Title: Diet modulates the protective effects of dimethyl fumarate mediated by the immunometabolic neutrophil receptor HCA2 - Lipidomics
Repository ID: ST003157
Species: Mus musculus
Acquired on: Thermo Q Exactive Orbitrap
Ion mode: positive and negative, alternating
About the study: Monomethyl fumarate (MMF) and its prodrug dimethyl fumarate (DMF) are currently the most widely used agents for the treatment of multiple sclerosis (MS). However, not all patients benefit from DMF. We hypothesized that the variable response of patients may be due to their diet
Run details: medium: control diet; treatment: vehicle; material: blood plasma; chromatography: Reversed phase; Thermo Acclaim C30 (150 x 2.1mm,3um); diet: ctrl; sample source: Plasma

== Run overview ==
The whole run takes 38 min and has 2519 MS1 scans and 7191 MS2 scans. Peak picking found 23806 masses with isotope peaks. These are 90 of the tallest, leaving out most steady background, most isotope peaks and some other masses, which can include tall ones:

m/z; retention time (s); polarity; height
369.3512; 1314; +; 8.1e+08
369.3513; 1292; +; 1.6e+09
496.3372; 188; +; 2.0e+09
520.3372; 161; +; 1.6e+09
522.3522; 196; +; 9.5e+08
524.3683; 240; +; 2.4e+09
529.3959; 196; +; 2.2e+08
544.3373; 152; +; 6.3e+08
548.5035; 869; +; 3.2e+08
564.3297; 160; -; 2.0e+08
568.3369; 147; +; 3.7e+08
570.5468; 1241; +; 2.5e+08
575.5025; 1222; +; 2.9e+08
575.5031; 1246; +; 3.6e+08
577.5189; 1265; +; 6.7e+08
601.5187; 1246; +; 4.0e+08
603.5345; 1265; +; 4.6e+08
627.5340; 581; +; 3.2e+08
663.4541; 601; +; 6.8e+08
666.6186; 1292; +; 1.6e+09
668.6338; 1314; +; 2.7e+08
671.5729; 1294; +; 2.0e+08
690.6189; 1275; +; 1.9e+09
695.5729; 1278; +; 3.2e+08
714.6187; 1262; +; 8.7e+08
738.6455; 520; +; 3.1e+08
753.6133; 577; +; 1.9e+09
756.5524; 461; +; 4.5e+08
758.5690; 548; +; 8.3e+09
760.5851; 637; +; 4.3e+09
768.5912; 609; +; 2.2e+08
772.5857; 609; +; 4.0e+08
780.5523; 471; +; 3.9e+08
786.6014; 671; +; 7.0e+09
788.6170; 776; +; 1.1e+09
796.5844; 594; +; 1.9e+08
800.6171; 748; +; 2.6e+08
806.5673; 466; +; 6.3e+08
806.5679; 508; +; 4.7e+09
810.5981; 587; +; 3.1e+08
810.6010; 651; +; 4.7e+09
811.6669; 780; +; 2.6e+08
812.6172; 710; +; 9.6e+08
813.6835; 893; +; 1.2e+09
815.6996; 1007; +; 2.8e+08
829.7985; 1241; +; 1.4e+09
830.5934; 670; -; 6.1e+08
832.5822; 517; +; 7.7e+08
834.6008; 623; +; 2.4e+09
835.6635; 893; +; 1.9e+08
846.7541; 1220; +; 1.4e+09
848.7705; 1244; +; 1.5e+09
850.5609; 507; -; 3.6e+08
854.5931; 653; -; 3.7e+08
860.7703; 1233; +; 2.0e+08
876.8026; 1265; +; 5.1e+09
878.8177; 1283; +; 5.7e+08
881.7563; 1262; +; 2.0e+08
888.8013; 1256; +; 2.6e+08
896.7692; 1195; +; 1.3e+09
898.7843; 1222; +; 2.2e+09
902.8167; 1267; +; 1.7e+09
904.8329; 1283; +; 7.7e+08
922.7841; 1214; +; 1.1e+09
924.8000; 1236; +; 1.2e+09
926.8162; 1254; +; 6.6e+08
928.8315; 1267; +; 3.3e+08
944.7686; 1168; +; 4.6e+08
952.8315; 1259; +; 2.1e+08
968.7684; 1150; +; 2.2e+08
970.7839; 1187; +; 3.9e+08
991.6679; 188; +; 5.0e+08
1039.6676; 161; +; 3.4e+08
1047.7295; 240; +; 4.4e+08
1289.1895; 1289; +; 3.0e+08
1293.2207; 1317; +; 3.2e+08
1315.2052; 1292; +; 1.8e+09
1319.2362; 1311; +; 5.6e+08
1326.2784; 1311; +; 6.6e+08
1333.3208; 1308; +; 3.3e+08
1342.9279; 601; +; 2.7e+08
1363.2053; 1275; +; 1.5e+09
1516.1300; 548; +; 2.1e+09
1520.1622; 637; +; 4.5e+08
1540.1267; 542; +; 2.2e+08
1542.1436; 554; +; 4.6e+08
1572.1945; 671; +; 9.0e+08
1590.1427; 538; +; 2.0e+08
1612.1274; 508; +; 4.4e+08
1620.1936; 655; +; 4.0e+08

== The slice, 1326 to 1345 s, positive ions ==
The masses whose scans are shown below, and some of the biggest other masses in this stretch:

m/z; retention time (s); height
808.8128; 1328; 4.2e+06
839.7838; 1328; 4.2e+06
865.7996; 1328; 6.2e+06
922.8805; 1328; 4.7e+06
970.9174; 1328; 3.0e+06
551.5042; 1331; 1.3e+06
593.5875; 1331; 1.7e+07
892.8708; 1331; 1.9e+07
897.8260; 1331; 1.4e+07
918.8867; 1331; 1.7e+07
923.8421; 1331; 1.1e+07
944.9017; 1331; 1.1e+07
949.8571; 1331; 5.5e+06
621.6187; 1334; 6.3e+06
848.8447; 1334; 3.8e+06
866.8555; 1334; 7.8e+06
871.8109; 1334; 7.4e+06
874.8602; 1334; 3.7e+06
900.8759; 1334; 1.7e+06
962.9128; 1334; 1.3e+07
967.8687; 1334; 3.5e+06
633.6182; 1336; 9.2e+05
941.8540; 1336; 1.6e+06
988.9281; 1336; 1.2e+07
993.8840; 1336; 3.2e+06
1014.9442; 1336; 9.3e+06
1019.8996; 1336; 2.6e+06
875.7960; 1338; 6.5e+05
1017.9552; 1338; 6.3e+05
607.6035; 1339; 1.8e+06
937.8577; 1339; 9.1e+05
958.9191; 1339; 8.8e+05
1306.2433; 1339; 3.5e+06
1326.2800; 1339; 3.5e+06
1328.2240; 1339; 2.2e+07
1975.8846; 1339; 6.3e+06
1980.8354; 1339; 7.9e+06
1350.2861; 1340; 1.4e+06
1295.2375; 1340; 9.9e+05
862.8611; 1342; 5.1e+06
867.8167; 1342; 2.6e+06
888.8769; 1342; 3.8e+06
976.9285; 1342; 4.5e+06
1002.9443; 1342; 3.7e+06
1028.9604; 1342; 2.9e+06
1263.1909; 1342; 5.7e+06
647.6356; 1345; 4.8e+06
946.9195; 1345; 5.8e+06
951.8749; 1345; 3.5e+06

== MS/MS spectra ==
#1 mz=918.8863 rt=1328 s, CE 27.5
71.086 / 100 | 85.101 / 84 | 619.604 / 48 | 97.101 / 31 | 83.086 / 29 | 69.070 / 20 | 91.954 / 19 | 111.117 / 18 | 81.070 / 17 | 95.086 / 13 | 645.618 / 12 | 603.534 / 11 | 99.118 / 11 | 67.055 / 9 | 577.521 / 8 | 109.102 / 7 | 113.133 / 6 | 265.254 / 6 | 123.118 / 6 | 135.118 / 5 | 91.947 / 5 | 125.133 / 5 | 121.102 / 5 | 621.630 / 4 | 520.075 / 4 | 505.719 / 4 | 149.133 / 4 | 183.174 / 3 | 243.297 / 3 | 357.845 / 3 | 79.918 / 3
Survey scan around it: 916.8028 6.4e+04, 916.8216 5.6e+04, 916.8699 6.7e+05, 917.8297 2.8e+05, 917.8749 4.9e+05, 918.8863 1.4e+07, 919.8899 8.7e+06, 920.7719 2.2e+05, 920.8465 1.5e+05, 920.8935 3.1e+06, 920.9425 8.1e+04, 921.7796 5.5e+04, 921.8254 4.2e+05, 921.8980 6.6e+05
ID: Tentative composition C59H116NO5+.

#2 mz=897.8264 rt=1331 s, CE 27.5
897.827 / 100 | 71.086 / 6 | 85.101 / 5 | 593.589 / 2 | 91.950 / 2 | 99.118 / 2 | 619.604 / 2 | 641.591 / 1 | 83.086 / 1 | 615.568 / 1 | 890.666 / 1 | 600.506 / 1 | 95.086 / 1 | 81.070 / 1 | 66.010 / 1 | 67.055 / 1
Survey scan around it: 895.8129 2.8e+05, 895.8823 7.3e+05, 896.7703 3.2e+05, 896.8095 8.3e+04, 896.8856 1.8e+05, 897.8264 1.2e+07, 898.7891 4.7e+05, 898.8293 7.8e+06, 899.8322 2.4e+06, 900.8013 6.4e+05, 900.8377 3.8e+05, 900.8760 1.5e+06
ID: Tentative composition C57H110NaO5+.

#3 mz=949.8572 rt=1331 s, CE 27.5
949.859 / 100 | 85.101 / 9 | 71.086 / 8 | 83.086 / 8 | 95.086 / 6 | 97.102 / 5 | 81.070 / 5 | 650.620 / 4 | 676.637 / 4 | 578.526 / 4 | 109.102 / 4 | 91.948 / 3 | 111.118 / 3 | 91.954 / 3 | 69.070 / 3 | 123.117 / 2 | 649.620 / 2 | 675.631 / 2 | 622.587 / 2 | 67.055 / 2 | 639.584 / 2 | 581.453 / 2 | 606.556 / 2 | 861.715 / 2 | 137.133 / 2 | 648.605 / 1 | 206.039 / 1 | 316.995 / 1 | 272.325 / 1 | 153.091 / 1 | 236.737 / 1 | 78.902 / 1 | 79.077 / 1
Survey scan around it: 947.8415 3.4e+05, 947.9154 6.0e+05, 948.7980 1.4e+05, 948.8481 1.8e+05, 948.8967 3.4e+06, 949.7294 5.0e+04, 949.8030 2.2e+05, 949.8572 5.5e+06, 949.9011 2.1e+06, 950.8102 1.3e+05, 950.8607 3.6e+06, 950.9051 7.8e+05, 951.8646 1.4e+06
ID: Tentative composition C61H114NaO5+.

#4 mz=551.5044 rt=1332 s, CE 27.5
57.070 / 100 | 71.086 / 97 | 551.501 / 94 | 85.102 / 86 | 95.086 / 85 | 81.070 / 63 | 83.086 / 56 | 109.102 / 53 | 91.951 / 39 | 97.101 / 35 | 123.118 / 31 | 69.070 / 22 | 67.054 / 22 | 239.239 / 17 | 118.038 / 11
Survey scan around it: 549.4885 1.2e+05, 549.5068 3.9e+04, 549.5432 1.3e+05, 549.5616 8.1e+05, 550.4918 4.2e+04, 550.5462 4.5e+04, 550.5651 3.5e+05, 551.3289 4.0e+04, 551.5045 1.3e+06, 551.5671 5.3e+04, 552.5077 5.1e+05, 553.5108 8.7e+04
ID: Tentative composition C35H67O4+.

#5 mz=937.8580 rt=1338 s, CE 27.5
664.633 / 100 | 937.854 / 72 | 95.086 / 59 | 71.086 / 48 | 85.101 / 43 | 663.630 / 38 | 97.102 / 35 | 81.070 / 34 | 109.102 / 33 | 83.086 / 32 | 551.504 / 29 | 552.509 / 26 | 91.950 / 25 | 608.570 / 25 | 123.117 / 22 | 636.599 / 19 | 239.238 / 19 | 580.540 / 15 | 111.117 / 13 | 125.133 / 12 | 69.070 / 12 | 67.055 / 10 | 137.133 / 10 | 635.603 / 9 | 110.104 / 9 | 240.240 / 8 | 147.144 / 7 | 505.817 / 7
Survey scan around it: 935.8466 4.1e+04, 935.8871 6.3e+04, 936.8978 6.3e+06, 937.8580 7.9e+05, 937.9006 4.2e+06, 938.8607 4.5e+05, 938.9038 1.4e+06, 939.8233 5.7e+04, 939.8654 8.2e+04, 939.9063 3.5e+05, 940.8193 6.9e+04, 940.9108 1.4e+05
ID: By mass alone: 97.102 C7H13+, 95.086 C7H11+, 85.101 C6H13+, 81.070 C6H9+, 71.086 C5H11+. The spectrum may be mixed.

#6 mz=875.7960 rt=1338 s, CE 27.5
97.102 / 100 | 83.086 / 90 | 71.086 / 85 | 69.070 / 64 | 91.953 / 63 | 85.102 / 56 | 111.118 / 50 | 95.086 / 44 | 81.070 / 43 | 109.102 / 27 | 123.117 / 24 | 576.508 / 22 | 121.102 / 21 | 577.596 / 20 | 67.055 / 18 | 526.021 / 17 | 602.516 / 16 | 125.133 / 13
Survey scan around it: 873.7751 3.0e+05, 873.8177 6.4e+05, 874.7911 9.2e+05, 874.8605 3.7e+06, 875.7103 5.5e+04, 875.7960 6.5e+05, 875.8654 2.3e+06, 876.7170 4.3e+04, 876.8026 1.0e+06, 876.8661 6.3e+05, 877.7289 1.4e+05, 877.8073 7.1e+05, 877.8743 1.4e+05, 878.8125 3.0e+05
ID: By mass alone: 97.102 C7H13+, 85.102 C6H13+, 83.086 C6H11+, 71.086 C5H11+, 69.070 C5H9+. The spectrum may be mixed.

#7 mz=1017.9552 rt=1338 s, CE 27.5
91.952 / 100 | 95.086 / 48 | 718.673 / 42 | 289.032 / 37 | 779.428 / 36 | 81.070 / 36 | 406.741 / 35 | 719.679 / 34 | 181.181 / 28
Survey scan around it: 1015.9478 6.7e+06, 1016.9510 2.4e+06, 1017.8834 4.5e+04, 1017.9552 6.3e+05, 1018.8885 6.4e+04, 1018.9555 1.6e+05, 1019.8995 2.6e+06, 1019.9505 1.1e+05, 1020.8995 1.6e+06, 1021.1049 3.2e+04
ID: Ion formula C64H125N2O6+; adduct and structure open. This ion alone may not settle the call. Some main peaks are unassigned, so the spectrum may be mixed.

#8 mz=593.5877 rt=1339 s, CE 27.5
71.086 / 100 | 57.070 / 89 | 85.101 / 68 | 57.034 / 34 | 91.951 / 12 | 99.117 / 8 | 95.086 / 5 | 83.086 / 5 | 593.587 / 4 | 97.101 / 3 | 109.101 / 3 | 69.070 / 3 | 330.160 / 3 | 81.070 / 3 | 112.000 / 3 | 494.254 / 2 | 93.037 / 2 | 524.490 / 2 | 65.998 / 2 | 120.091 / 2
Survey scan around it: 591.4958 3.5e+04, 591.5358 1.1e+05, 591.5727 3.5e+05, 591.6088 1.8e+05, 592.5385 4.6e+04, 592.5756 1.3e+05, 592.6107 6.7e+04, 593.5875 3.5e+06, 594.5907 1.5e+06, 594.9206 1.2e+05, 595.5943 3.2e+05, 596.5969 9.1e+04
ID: Comes out with scan 2, which has this ion among its fragments, so it may be a piece formed before the scan. Going by this scan only: Tentative formulas, best first: C39H77O3+, score 0.79. The first would be C39H76O3 as [M+H]+. By mass alone: 99.117 C7H15+, 85.101 C6H13+, 71.086 C5H11+, 57.070 C4H9+, 57.034 C3H5O+.

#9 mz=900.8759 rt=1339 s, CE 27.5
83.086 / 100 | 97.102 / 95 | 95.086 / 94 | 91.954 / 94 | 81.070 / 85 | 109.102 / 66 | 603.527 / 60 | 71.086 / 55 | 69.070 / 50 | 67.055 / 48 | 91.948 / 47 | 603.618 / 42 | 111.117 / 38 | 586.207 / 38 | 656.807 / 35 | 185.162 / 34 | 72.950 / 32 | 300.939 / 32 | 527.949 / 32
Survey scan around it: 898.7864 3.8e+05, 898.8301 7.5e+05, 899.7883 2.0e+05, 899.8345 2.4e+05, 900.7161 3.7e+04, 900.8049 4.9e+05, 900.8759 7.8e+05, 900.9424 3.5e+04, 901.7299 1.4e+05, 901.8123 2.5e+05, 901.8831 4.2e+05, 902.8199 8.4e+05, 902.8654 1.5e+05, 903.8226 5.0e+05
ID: Tentative composition C59H114NO4+. This ion alone may not settle the call. Confidence 0.52.

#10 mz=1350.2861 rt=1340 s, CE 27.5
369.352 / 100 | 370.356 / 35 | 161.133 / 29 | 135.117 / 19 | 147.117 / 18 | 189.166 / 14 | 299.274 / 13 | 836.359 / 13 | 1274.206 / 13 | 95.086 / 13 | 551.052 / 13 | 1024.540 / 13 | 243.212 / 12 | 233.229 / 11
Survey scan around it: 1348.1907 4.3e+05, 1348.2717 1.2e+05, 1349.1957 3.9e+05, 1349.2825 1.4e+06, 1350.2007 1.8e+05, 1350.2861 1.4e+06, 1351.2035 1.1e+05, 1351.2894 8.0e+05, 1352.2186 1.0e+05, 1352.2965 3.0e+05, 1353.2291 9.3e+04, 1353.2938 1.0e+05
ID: By mass alone: 161.133 C12H17+, 147.117 C11H15+, 135.117 C10H15+, 95.086 C7H11+.

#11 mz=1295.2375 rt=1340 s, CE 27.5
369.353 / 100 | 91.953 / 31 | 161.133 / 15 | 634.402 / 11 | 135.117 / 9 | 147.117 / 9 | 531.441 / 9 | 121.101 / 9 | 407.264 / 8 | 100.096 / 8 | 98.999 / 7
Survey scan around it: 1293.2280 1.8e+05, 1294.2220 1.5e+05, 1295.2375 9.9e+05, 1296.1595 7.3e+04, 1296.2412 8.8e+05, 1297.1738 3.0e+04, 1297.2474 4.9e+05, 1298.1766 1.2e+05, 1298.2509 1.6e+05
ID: Likely CCCCCCCCCCCCCCCCC(=O)OC1CCC2(C)C(=CCC3C2CCC2(C)C(C(C)CCCC(C)C)CCC32)C1 or a close isomer (C44H78O2, [2M+NH4]+). This ion alone may not settle the call. Confidence 0.84.

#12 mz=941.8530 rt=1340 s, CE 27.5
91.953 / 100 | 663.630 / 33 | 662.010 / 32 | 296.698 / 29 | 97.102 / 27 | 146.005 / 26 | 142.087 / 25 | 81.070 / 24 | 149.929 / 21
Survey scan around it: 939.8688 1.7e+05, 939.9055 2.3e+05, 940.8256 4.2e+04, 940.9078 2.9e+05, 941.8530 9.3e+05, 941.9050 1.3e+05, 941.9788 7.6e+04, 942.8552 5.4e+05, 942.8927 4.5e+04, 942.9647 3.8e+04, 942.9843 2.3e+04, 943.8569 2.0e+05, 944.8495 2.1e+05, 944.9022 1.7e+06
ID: Tentative composition C61H113O6+.

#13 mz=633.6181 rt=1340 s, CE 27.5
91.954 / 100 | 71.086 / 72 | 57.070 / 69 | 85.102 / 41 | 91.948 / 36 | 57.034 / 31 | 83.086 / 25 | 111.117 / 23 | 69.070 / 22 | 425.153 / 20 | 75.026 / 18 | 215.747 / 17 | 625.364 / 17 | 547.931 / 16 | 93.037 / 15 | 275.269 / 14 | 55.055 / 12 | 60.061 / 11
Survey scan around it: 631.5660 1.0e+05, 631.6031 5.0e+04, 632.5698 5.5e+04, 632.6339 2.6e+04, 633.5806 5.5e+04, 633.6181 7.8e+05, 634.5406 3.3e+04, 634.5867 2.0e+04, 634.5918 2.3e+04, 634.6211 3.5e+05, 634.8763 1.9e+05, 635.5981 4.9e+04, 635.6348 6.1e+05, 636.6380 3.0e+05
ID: By mass alone: 85.102 C6H13+, 83.086 C6H11+, 71.086 C5H11+, 57.070 C4H9+, 57.034 C3H5O+.

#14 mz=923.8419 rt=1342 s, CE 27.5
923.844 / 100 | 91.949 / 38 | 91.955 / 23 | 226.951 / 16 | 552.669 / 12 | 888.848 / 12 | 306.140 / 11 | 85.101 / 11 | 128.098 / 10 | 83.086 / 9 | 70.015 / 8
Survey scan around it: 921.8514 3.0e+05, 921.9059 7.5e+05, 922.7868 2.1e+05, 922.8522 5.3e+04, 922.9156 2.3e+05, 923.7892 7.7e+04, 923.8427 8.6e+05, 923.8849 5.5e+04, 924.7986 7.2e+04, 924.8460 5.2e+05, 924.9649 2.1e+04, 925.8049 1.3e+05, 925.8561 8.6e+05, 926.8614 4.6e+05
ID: Tentative composition C59H112NaO5+. This ion alone may not settle the call.

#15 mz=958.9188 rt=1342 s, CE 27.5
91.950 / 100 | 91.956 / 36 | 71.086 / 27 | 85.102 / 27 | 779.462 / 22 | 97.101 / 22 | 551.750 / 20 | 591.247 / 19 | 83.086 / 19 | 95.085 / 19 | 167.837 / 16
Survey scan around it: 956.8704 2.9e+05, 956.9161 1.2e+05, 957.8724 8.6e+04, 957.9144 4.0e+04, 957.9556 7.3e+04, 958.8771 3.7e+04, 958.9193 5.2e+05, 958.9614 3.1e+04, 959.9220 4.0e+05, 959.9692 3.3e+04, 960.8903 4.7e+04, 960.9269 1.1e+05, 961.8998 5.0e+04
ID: By mass alone: 97.101 C7H13+, 85.102 C6H13+, 83.086 C6H11+, 71.086 C5H11+.

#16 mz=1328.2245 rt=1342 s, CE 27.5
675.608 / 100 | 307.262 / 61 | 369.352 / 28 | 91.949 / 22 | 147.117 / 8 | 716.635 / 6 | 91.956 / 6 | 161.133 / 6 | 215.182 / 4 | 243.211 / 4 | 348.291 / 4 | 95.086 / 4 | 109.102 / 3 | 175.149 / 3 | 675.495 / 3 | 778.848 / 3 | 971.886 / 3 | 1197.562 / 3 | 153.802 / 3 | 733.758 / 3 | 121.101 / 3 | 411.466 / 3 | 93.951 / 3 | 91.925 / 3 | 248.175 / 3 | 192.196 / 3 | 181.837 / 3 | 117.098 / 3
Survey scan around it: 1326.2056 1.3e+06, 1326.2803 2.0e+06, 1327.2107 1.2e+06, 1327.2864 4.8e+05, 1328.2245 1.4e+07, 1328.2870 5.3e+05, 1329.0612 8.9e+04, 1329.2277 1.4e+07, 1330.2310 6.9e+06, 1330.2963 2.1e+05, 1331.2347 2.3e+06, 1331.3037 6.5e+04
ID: Tentative composition C90H160NaO4+. Some main peaks are unassigned, so the spectrum may be mixed.

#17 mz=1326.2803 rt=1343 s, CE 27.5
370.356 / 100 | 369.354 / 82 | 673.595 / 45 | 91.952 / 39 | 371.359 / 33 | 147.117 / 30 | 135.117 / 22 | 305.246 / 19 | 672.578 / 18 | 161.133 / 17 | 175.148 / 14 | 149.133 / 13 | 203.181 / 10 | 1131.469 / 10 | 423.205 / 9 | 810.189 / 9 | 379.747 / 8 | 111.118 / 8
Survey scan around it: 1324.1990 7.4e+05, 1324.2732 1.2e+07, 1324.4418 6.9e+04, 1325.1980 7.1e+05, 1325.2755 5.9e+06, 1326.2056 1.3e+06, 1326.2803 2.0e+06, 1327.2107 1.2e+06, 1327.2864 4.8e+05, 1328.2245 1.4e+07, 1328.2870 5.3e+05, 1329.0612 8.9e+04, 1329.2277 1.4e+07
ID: By mass alone: 161.133 C12H17+, 149.133 C11H17+, 147.117 C11H15+, 135.117 C10H15+, 111.118 C8H15+.

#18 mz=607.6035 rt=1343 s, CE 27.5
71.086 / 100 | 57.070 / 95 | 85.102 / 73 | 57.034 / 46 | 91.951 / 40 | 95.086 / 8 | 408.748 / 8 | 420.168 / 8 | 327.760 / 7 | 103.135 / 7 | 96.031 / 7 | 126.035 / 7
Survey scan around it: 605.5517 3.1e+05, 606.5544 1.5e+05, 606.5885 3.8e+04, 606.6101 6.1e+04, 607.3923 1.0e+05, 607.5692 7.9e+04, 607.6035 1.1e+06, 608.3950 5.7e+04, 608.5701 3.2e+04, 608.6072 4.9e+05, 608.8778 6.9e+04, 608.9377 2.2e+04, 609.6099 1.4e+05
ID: Tentative formulas, best first: C40H79O3+, score 0.62. The first would be C40H78O3 as [M+H]+. By mass alone: 95.086 C7H11+, 85.102 C6H13+, 71.086 C5H11+, 57.070 C4H9+, 57.034 C3H5O+.

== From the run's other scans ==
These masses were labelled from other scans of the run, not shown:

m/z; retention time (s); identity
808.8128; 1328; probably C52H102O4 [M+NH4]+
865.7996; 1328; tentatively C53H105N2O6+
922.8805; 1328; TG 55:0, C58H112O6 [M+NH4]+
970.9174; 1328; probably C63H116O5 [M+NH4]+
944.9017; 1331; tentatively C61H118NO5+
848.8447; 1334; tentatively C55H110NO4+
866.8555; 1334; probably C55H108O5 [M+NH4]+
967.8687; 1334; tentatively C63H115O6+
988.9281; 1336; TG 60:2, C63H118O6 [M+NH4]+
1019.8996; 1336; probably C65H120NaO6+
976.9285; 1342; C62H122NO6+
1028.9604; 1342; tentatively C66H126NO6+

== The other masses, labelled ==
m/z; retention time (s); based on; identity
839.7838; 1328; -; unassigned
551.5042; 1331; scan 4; tentatively C35H67O4+
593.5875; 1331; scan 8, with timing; probably an in-source fragment of the molecule that gives 897.8260 (tentatively C57H110NaO5+)
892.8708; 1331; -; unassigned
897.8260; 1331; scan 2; tentatively C57H110NaO5+
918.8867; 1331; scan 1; tentatively C59H116NO5+
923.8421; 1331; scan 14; tentatively C59H112NaO5+
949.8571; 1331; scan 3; tentatively C61H114NaO5+
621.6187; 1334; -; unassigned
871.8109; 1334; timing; probably [M+Na]+ of the molecule that gives 866.8555 (C55H108O5)
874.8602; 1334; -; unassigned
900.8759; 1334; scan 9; tentatively C59H114NO4+
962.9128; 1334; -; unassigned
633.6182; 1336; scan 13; unassigned
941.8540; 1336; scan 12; tentatively C61H113O6+
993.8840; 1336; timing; probably [M+Na]+ of the molecule that gives 988.9281 (TG 60:2)
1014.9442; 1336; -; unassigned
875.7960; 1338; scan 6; unassigned
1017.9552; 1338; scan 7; probably C64H125N2O6+ (the spectrum may be mixed)
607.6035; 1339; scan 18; unassigned
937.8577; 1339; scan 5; unassigned
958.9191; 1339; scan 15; unassigned
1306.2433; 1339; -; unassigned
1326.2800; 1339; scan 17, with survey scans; probably an isotope peak of 1323.2698
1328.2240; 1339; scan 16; tentatively C90H160NaO4+ (the spectrum may be mixed)
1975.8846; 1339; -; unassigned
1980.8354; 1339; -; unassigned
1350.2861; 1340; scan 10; unassigned
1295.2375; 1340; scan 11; likely CCCCCCCCCCCCCCCCC(=O)OC1CCC2(C)C(=CCC3C2CCC2(C)C(C(C)CCCC(C)C)CCC32)C1 or an isomer, C44H78O2 [2M+NH4]+, often an added standard
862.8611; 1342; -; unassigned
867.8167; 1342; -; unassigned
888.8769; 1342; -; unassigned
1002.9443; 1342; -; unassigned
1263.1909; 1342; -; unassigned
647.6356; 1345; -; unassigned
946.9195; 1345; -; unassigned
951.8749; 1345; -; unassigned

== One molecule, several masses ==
- At 1334 s, 2 masses probably come from one molecule, C55H108O5: 866.8555 [M+NH4]+ and 871.8109 [M+Na]+.
- At 1336 s, 2 masses probably come from one molecule, TG 60:2 (C63H118O6): 988.9281 [M+NH4]+ and 993.8840 [M+Na]+.